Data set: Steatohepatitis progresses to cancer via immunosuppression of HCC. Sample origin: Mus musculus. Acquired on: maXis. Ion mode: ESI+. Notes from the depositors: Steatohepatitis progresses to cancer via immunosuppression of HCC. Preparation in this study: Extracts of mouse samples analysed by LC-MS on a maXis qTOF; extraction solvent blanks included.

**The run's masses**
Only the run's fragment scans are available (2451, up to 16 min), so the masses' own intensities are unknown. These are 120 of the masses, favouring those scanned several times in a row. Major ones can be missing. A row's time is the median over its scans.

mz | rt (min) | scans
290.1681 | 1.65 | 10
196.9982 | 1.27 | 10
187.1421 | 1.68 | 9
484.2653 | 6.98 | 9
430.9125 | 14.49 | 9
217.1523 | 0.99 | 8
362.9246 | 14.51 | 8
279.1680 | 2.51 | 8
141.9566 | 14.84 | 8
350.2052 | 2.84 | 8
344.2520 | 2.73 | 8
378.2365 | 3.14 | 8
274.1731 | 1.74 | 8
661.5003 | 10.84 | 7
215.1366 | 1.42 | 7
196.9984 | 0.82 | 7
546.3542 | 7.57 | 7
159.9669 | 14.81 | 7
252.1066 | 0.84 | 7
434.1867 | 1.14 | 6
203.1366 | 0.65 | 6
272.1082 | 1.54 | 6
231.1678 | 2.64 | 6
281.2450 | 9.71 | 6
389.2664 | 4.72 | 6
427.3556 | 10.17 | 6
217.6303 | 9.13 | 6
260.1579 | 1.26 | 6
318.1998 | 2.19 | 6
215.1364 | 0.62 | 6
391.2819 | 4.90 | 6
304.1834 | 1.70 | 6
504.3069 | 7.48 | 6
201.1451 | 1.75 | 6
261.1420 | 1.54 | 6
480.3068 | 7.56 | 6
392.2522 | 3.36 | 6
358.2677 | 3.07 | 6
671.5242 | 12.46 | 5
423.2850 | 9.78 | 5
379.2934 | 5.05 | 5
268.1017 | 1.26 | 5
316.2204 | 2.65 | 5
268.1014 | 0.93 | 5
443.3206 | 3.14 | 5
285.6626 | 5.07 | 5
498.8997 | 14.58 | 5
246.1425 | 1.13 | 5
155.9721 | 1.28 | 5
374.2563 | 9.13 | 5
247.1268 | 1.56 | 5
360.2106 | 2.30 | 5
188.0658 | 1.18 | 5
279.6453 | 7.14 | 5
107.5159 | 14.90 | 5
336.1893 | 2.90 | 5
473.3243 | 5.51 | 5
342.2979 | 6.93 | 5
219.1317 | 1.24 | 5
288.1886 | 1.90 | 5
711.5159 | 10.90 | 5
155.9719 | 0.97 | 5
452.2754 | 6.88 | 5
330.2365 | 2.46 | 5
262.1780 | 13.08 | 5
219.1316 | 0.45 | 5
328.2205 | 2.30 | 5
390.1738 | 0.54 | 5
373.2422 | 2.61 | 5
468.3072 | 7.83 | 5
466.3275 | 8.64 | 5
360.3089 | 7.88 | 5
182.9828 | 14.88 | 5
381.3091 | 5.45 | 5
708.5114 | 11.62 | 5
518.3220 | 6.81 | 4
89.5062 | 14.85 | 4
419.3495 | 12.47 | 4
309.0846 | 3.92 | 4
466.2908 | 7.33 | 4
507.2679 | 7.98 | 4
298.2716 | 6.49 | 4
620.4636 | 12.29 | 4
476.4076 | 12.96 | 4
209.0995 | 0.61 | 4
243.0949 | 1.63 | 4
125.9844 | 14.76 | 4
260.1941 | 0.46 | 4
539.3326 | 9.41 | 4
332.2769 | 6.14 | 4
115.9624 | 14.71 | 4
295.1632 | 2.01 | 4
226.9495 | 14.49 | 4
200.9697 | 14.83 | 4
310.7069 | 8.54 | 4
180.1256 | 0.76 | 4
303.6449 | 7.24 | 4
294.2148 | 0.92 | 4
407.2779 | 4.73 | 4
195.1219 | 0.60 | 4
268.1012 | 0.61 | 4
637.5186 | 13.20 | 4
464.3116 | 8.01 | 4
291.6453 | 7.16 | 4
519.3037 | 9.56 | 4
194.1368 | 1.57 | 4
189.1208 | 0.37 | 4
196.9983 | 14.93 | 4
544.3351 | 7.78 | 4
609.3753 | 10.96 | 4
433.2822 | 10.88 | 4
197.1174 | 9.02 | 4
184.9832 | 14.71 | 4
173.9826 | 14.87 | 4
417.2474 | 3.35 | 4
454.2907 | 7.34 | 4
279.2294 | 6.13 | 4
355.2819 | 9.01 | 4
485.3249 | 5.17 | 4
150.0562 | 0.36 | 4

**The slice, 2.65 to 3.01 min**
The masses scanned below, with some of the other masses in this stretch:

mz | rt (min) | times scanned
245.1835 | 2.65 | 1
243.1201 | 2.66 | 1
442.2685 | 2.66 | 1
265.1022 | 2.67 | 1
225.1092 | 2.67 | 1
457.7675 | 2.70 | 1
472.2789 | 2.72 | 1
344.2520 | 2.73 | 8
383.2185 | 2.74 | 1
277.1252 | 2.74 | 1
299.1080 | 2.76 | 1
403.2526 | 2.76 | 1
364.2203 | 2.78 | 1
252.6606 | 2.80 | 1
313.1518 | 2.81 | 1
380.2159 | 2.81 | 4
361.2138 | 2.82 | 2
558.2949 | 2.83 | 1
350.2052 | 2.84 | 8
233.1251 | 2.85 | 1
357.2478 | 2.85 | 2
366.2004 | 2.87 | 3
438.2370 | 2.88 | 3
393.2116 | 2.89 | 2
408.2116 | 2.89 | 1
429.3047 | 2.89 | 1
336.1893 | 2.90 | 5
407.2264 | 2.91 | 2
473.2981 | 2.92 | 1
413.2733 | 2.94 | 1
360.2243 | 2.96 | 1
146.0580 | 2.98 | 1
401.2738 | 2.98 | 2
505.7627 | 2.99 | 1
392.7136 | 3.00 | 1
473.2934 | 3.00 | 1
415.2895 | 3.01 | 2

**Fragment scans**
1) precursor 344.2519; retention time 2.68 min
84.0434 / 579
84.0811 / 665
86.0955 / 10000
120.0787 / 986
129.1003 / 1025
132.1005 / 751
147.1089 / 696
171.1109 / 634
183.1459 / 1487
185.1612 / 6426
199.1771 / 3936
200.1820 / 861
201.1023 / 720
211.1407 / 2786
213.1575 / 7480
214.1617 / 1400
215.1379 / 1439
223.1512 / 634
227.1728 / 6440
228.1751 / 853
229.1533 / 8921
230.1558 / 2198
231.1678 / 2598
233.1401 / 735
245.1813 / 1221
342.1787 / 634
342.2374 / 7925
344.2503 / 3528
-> Ion C17H34N3O4+, likely [M+H]+ of C17H33N3O4; structure open.
Peak assignments: 84.0434 C4H6NO+ | 84.0811 C5H10N+ | 86.0955 C5H12N+ | 132.1005 C6H14NO2+ | 171.1109 C8H15N2O2+ | 213.1575 C11H21N2O2+ | 215.1379 C10H19N2O3+ | 227.1728 C12H23N2O2+ | 229.1533 C11H21N2O3+ | 231.1678 C11H23N2O3+ | 344.2503 C17H34N3O4+ precursor

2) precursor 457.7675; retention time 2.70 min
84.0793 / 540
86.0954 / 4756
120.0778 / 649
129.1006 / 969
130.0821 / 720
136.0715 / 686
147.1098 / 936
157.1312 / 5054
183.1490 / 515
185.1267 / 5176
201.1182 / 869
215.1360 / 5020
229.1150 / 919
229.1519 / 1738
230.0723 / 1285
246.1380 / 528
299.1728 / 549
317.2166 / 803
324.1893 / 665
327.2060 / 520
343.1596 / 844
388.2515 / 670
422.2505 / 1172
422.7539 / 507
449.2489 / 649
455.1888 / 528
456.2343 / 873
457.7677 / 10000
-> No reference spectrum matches. No formula scored well. Fragments with one fitting formula: 86.0954 C5H12N+, 84.0793 C5H10N+. Often a marker: 86.0954 (leucine or isoleucine immonium); isomers are possible.

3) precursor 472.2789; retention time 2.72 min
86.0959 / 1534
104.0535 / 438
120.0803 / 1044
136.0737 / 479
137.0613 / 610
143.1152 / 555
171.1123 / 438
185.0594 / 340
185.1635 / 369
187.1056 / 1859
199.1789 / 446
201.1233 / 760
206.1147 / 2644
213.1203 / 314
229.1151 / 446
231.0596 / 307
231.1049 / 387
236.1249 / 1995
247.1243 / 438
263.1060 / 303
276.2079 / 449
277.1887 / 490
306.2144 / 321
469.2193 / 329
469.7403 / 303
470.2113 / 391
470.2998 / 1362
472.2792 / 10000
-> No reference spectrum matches. No formula scored well. Fragments with one fitting formula: 86.0959 C5H12N+. Often a marker: 86.0959 (leucine or isoleucine immonium); isomers are possible.

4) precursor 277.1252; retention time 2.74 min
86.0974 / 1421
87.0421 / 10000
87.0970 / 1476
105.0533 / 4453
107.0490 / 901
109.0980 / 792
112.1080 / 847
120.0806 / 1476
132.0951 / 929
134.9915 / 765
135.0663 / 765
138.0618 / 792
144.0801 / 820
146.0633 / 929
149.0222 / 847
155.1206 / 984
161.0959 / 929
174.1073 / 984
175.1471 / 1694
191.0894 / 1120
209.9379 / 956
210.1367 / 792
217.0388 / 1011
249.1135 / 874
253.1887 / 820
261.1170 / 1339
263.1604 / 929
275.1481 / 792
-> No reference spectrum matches. No formula scored well. Fragments with one fitting formula: 105.0533 C4H9O3+, 86.0974 C5H12N+.

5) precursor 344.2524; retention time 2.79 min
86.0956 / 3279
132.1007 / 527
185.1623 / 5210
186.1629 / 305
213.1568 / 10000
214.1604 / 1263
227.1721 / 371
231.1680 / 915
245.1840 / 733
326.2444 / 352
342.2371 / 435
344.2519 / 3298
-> The ion is C17H34N3O4+. Some main peaks are unassigned, so the spectrum may be mixed.

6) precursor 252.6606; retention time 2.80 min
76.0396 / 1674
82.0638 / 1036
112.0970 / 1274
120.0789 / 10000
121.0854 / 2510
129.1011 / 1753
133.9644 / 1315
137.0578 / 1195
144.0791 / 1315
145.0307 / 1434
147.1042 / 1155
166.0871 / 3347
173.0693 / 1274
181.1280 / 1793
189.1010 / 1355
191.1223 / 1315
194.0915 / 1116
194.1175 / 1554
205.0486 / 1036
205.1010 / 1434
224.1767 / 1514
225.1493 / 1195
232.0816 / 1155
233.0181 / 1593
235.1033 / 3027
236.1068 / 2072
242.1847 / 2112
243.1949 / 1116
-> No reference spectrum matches. No formula scored well.

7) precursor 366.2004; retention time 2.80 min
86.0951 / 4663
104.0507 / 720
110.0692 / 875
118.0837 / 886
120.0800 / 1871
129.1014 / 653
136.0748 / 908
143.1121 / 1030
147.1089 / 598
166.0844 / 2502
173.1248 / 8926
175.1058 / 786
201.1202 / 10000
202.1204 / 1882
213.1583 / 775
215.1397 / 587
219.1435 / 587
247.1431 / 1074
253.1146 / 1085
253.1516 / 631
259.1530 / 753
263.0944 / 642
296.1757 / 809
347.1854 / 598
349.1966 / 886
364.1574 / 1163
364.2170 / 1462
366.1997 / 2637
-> Best ion formula, uncertain: C18H28N3O5+. A better scan would help confirm this. Some main peaks are unassigned, so the spectrum may be mixed.

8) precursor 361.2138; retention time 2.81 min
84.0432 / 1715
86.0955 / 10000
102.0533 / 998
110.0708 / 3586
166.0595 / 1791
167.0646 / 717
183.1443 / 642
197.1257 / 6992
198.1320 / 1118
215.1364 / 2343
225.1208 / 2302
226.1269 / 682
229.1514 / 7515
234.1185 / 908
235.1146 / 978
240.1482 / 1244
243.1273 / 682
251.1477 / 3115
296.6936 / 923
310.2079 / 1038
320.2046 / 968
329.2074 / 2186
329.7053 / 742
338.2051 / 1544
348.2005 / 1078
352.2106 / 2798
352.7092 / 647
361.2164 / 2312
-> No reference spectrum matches. No formula scored well. Fragments with one fitting formula: 102.0533 C4H8NO2+, 86.0955 C5H12N+. Often a marker: 86.0955 (leucine or isoleucine immonium); isomers are possible.

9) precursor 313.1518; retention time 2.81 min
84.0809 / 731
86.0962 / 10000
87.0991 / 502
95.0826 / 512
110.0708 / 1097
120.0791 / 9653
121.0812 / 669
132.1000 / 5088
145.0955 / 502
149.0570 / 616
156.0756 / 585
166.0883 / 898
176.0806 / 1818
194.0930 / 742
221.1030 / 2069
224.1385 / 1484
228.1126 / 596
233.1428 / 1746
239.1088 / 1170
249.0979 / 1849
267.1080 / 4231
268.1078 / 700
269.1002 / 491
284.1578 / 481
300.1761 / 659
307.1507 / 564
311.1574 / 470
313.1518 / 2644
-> Tentatively Phe-Phe, NC(Cc1ccccc1)C(=O)NC(Cc1ccccc1)C(=O)O or a related isomer (C18H20N2O3, [M+H]+).
Peak assignments: 84.0809 C5H10N+ | 86.0962 C5H12N+ | 120.0791 C8H10N+ | 145.0955 C6H13N2O2+ | 239.1088 C16H15O2+ | 313.1518 C18H21N2O3+ precursor

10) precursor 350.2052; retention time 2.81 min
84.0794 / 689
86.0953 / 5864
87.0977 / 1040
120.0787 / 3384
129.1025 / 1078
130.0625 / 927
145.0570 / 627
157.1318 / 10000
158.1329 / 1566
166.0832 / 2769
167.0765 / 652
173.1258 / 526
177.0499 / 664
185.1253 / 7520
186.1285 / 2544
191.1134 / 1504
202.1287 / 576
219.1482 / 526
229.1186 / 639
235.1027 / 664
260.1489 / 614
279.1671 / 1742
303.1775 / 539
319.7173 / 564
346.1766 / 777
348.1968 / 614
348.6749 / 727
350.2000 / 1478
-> Tentatively Ala-Leu-Phe, CC(C)CC(NC(=O)C(C)N)C(=O)NC(Cc1ccccc1)C(=O)O or a related isomer (C18H27N3O4, [M+H]+).
Peak assignments: 84.0794 C5H10N+ | 86.0953 C5H12N+ | 129.1025 C6H13N2O+ | 157.1318 C8H17N2O+ | 166.0832 C4H12N3O4+ | 219.1482 C13H19N2O+ | 229.1186 C10H17N2O4+ | 279.1671 C15H23N2O3+
Ranked candidates for C18H27N3O4 [M+H]+: Ala-Leu-Phe, CC(C)CC(NC(=O)C(C)N)C(=O)NC(Cc1ccccc1)C(=O)O (40%) | Ala-Ile-Phe, CCC(C)C(NC(=O)C(C)N)C(=O)NC(Cc1ccccc1)C(=O)O (4%) | Ala-Phe-Leu, CC(C)CC(NC(=O)C(Cc1ccccc1)NC(=O)C(C)N)C(=O)O (3%) | not listed (53%)

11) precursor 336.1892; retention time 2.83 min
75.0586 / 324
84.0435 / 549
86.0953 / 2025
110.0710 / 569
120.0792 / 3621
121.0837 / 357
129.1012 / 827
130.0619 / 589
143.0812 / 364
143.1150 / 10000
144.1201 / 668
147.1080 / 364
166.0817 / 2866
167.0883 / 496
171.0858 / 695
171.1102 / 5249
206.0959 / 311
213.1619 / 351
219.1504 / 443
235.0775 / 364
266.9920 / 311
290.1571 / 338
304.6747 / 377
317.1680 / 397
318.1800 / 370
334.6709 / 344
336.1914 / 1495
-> Ion C17H26N3O4+, likely [M+H]+ of C17H25N3O4; structure open. Some main peaks are unassigned, so the spectrum may be mixed.

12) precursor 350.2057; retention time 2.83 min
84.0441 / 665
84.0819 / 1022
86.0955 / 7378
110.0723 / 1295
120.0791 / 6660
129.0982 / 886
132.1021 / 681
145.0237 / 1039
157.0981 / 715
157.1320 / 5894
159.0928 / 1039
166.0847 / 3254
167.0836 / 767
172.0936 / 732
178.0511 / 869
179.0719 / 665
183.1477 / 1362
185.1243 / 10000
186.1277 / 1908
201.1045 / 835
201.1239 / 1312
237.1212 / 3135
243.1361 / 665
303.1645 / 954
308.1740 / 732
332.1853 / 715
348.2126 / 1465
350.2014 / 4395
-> The ion is C18H28N3O4+. A better scan would help confirm this.
Peak assignments: 84.0441 C4H6NO+ | 84.0819 C5H10N+ | 86.0955 C5H12N+ | 120.0791 C8H10N+ | 132.1021 C6H14NO2+ | 145.0237 C4H5N2O4+ | 157.0981 C7H13N2O2+ | 157.1320 C8H17N2O+ | 159.0928 C10H11N2+ | 166.0847 C9H12NO2+ | 167.0836 C13H11+ | 178.0511 C9H8NO3+ | 179.0719 C10H11O3+ | 183.1477 C10H19N2O+ | 201.1239 C9H17N2O3+ | 237.1212 C12H17N2O3+

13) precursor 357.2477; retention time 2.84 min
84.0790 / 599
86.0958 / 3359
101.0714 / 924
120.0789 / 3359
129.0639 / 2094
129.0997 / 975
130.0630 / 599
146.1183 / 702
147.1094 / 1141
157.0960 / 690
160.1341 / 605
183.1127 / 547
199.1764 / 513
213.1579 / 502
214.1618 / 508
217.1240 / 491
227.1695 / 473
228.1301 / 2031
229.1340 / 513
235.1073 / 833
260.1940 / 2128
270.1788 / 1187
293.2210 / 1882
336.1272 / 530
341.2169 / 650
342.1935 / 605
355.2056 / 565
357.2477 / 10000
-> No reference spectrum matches. No formula scored well. Fragments with one fitting formula: 101.0714 C4H9N2O+, 86.0958 C5H12N+, 84.0790 C5H10N+. Often a marker: 86.0958 (leucine or isoleucine immonium), 84.0790 (lysine or pipecolate immonium); isomers are possible.

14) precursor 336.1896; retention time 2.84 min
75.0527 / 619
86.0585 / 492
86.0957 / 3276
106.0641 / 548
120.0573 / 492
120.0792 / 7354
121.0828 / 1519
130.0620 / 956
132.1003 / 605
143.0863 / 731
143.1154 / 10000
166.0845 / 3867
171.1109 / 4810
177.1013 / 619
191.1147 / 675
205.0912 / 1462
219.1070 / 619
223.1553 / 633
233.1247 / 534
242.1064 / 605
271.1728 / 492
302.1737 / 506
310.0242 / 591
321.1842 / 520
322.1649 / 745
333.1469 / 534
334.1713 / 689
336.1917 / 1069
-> Ion C17H26N3O4+, likely [M+H]+ of C17H25N3O4; structure open. A better scan would help confirm this.
Peak assignments: 86.0585 C4H8NO+ | 86.0957 C5H12N+ | 106.0641 C7H8N+ | 120.0792 C8H10N+ | 130.0620 C4H8N3O2+ | 132.1003 C6H14NO2+ | 143.0863 C11H11+ | 166.0845 C9H12NO2+ | 171.1109 C8H15N2O2+ | 177.1013 C10H13N2O+ | 336.1917 C17H26N3O4+ precursor

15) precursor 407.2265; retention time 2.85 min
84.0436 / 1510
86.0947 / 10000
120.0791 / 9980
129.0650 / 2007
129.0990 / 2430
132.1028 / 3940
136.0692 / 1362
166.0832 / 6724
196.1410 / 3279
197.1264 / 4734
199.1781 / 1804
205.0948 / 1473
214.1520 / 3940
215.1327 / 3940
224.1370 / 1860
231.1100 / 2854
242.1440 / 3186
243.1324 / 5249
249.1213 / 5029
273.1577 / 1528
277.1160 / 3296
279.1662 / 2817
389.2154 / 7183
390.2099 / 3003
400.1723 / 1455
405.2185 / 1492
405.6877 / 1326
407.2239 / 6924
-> Tentatively Gln-Leu-Phe, CC(C)CC(NC(=O)C(N)CCC(N)=O)C(=O)NC(Cc1ccccc1)C(=O)O or a related isomer (C20H30N4O5, [M+H]+).
Peak assignments: 84.0436 C4H6NO+ | 86.0947 C5H12N+ | 120.0791 C8H10N+ | 129.0650 C5H9N2O2+ | 132.1028 C6H14NO2+ | 243.1324 C11H19N2O4+ | 277.1160 C14H17N2O4+ | 279.1662 C10H23N4O5+ | 389.2154 C20H29N4O4+ | 407.2239 C20H31N4O5+ precursor

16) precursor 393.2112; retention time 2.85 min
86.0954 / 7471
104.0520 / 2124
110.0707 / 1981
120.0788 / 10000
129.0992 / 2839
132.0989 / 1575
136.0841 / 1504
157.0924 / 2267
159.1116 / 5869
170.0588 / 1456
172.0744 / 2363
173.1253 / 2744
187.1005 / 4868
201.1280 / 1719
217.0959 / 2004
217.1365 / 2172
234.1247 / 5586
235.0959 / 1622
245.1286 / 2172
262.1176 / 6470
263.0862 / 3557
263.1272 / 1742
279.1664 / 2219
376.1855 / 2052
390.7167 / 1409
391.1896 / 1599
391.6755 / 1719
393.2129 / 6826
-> Ion C19H29N4O5+, likely [M+H]+ of C19H28N4O5; structure open. A better scan would help confirm this.
Peak assignments: 86.0954 C5H12N+ | 110.0707 C5H8N3+ | 159.1116 C7H15N2O2+ | 170.0588 C11H8NO+ | 172.0744 C11H10NO+ | 201.1280 C14H17O+ | 217.0959 C12H13N2O2+ | 234.1247 C12H16N3O2+ | 235.0959 C13H15O4+ | 245.1286 C14H17N2O2+ | 262.1176 C13H16N3O3+ | 279.1664 C10H23N4O5+ | 376.1855 C19H26N3O5+ | 393.2129 C19H29N4O5+ precursor
Ranked candidates for C19H28N4O5 [M+H]+: Asn-Ile-Phe, CCC(C)C(NC(=O)C(N)CC(N)=O)C(=O)NC(Cc1ccccc1)C(=O)O (4%) | Phe-Asn-Ile, CCC(C)C(NC(=O)C(CC(N)=O)NC(=O)C(N)Cc1ccccc1)C(=O)O (3%) | Asn-Leu-Phe, CC(C)CC(NC(=O)C(N)CC(N)=O)C(=O)NC(Cc1ccccc1)C(=O)O (3%) | not listed (90%)

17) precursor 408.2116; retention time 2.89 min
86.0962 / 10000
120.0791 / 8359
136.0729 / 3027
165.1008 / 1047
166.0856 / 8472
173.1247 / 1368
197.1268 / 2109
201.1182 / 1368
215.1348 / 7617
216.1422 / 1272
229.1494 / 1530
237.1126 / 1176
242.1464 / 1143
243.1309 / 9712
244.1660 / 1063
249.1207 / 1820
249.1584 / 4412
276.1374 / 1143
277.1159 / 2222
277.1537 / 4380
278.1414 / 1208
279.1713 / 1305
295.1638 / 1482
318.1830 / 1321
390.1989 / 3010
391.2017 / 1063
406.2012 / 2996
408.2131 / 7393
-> Tentatively Glu-Ile-Phe, CCC(C)C(NC(=O)C(N)CCC(=O)O)C(=O)NC(Cc1ccccc1)C(=O)O or a related isomer (C20H29N3O6, [M+H]+).
Peak assignments: 86.0962 C5H12N+ | 120.0791 C8H10N+ | 165.1008 C9H13N2O+ | 166.0856 C9H12NO2+ | 197.1268 C10H17N2O2+ | 237.1126 C13H17O4+ | 244.1660 C11H22N3O3+ | 249.1584 C14H21N2O2+ | 276.1374 C19H18NO+ | 277.1159 C14H17N2O4+ | 277.1537 C15H21N2O3+ | 279.1713 C15H23N2O3+ | 295.1638 C15H23N2O4+ | 318.1830 C17H24N3O3+ | 390.1989 C20H28N3O5+ | 408.2131 C20H30N3O6+ precursor
Ranked candidates for C20H29N3O6 [M+H]+: Glu-Ile-Phe, CCC(C)C(NC(=O)C(N)CCC(=O)O)C(=O)NC(Cc1ccccc1)C(=O)O (8%) | Glu-Leu-Phe, CC(C)CC(NC(=O)C(N)CCC(=O)O)C(=O)NC(Cc1ccccc1)C(=O)O (6%) | not listed (86%)

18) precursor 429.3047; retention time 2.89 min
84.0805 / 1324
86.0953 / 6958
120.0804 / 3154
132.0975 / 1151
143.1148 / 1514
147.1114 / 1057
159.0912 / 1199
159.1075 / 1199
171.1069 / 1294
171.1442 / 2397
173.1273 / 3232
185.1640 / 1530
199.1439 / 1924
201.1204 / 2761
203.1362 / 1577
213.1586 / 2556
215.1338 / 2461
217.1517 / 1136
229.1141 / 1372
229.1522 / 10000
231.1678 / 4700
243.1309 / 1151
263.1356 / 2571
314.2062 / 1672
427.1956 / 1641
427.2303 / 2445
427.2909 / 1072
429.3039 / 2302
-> Best ion formula, uncertain: C21H41N4O5+. This spectrum alone may not be enough to confirm it.
Peak assignments: 84.0805 C5H10N+ | 86.0953 C5H12N+ | 120.0804 C8H10N+ | 147.1114 C6H15N2O2+ | 159.0912 C10H11N2+ | 173.1273 C8H17N2O2+ | 185.1640 C10H21N2O+ | 199.1439 C10H19N2O2+ | 213.1586 C11H21N2O2+ | 229.1522 C11H21N2O3+ | 231.1678 C11H23N2O3+ | 263.1356 C9H19N4O5+ | 314.2062 C15H28N3O4+ | 429.3039 C21H41N4O5+ precursor

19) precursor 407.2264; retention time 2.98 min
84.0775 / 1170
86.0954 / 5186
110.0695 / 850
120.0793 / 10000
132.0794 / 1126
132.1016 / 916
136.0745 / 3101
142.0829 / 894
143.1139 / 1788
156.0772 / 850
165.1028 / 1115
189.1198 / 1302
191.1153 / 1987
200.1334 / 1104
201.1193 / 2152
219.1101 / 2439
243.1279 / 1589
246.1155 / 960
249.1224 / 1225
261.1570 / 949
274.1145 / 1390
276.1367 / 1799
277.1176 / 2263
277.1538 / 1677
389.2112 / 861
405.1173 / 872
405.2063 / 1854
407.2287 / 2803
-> Best ion formula, uncertain: C20H31N4O5+. This ion alone may not settle the call.
Peak assignments: 86.0954 C5H12N+ | 110.0695 C5H8N3+ | 120.0793 C8H10N+ | 132.0794 C9H10N+ | 132.1016 C6H14NO2+ | 136.0745 C8H10NO+ | 156.0772 C6H10N3O2+ | 165.1028 C9H13N2O+ | 249.1224 C13H17N2O3+ | 277.1176 C14H17N2O4+ | 277.1538 C15H21N2O3+ | 407.2287 C20H31N4O5+ precursor

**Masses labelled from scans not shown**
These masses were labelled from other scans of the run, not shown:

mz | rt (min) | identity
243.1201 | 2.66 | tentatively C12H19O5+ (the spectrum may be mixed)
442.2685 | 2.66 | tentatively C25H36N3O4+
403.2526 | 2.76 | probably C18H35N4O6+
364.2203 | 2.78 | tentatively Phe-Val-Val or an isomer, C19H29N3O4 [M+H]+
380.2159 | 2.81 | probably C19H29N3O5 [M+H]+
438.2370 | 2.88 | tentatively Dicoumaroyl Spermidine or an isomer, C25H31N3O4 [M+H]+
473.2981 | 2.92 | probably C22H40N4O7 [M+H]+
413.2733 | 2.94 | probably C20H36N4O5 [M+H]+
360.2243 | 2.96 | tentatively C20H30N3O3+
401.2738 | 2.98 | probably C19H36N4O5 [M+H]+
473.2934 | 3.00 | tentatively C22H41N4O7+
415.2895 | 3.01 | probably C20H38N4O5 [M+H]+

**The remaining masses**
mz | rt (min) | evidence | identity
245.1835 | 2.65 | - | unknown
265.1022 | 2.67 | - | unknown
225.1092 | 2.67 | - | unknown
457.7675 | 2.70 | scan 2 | unknown
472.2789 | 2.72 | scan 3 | unknown
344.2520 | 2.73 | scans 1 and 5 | probably C17H33N3O4 [M+H]+
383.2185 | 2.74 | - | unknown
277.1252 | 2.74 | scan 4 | unknown
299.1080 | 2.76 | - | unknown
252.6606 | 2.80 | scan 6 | unknown
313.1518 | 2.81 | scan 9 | tentatively Phe-Phe or an isomer, C18H20N2O3 [M+H]+
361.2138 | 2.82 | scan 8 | unknown
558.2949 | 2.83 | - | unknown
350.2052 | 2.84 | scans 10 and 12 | tentatively Ala-Leu-Phe or an isomer, C18H27N3O4 [M+H]+
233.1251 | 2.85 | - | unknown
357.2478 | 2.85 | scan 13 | unknown
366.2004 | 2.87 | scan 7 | tentatively C18H28N3O5+ (the spectrum may be mixed)
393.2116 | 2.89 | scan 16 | probably C19H28N4O5 [M+H]+
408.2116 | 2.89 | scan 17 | tentatively Glu-Ile-Phe or an isomer, C20H29N3O6 [M+H]+
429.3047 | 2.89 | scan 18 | tentatively C21H41N4O5+
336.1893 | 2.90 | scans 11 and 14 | probably C17H25N3O4 [M+H]+ (the spectrum may be mixed)
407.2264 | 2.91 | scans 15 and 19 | tentatively Gln-Leu-Phe or an isomer, C20H30N4O5 [M+H]+
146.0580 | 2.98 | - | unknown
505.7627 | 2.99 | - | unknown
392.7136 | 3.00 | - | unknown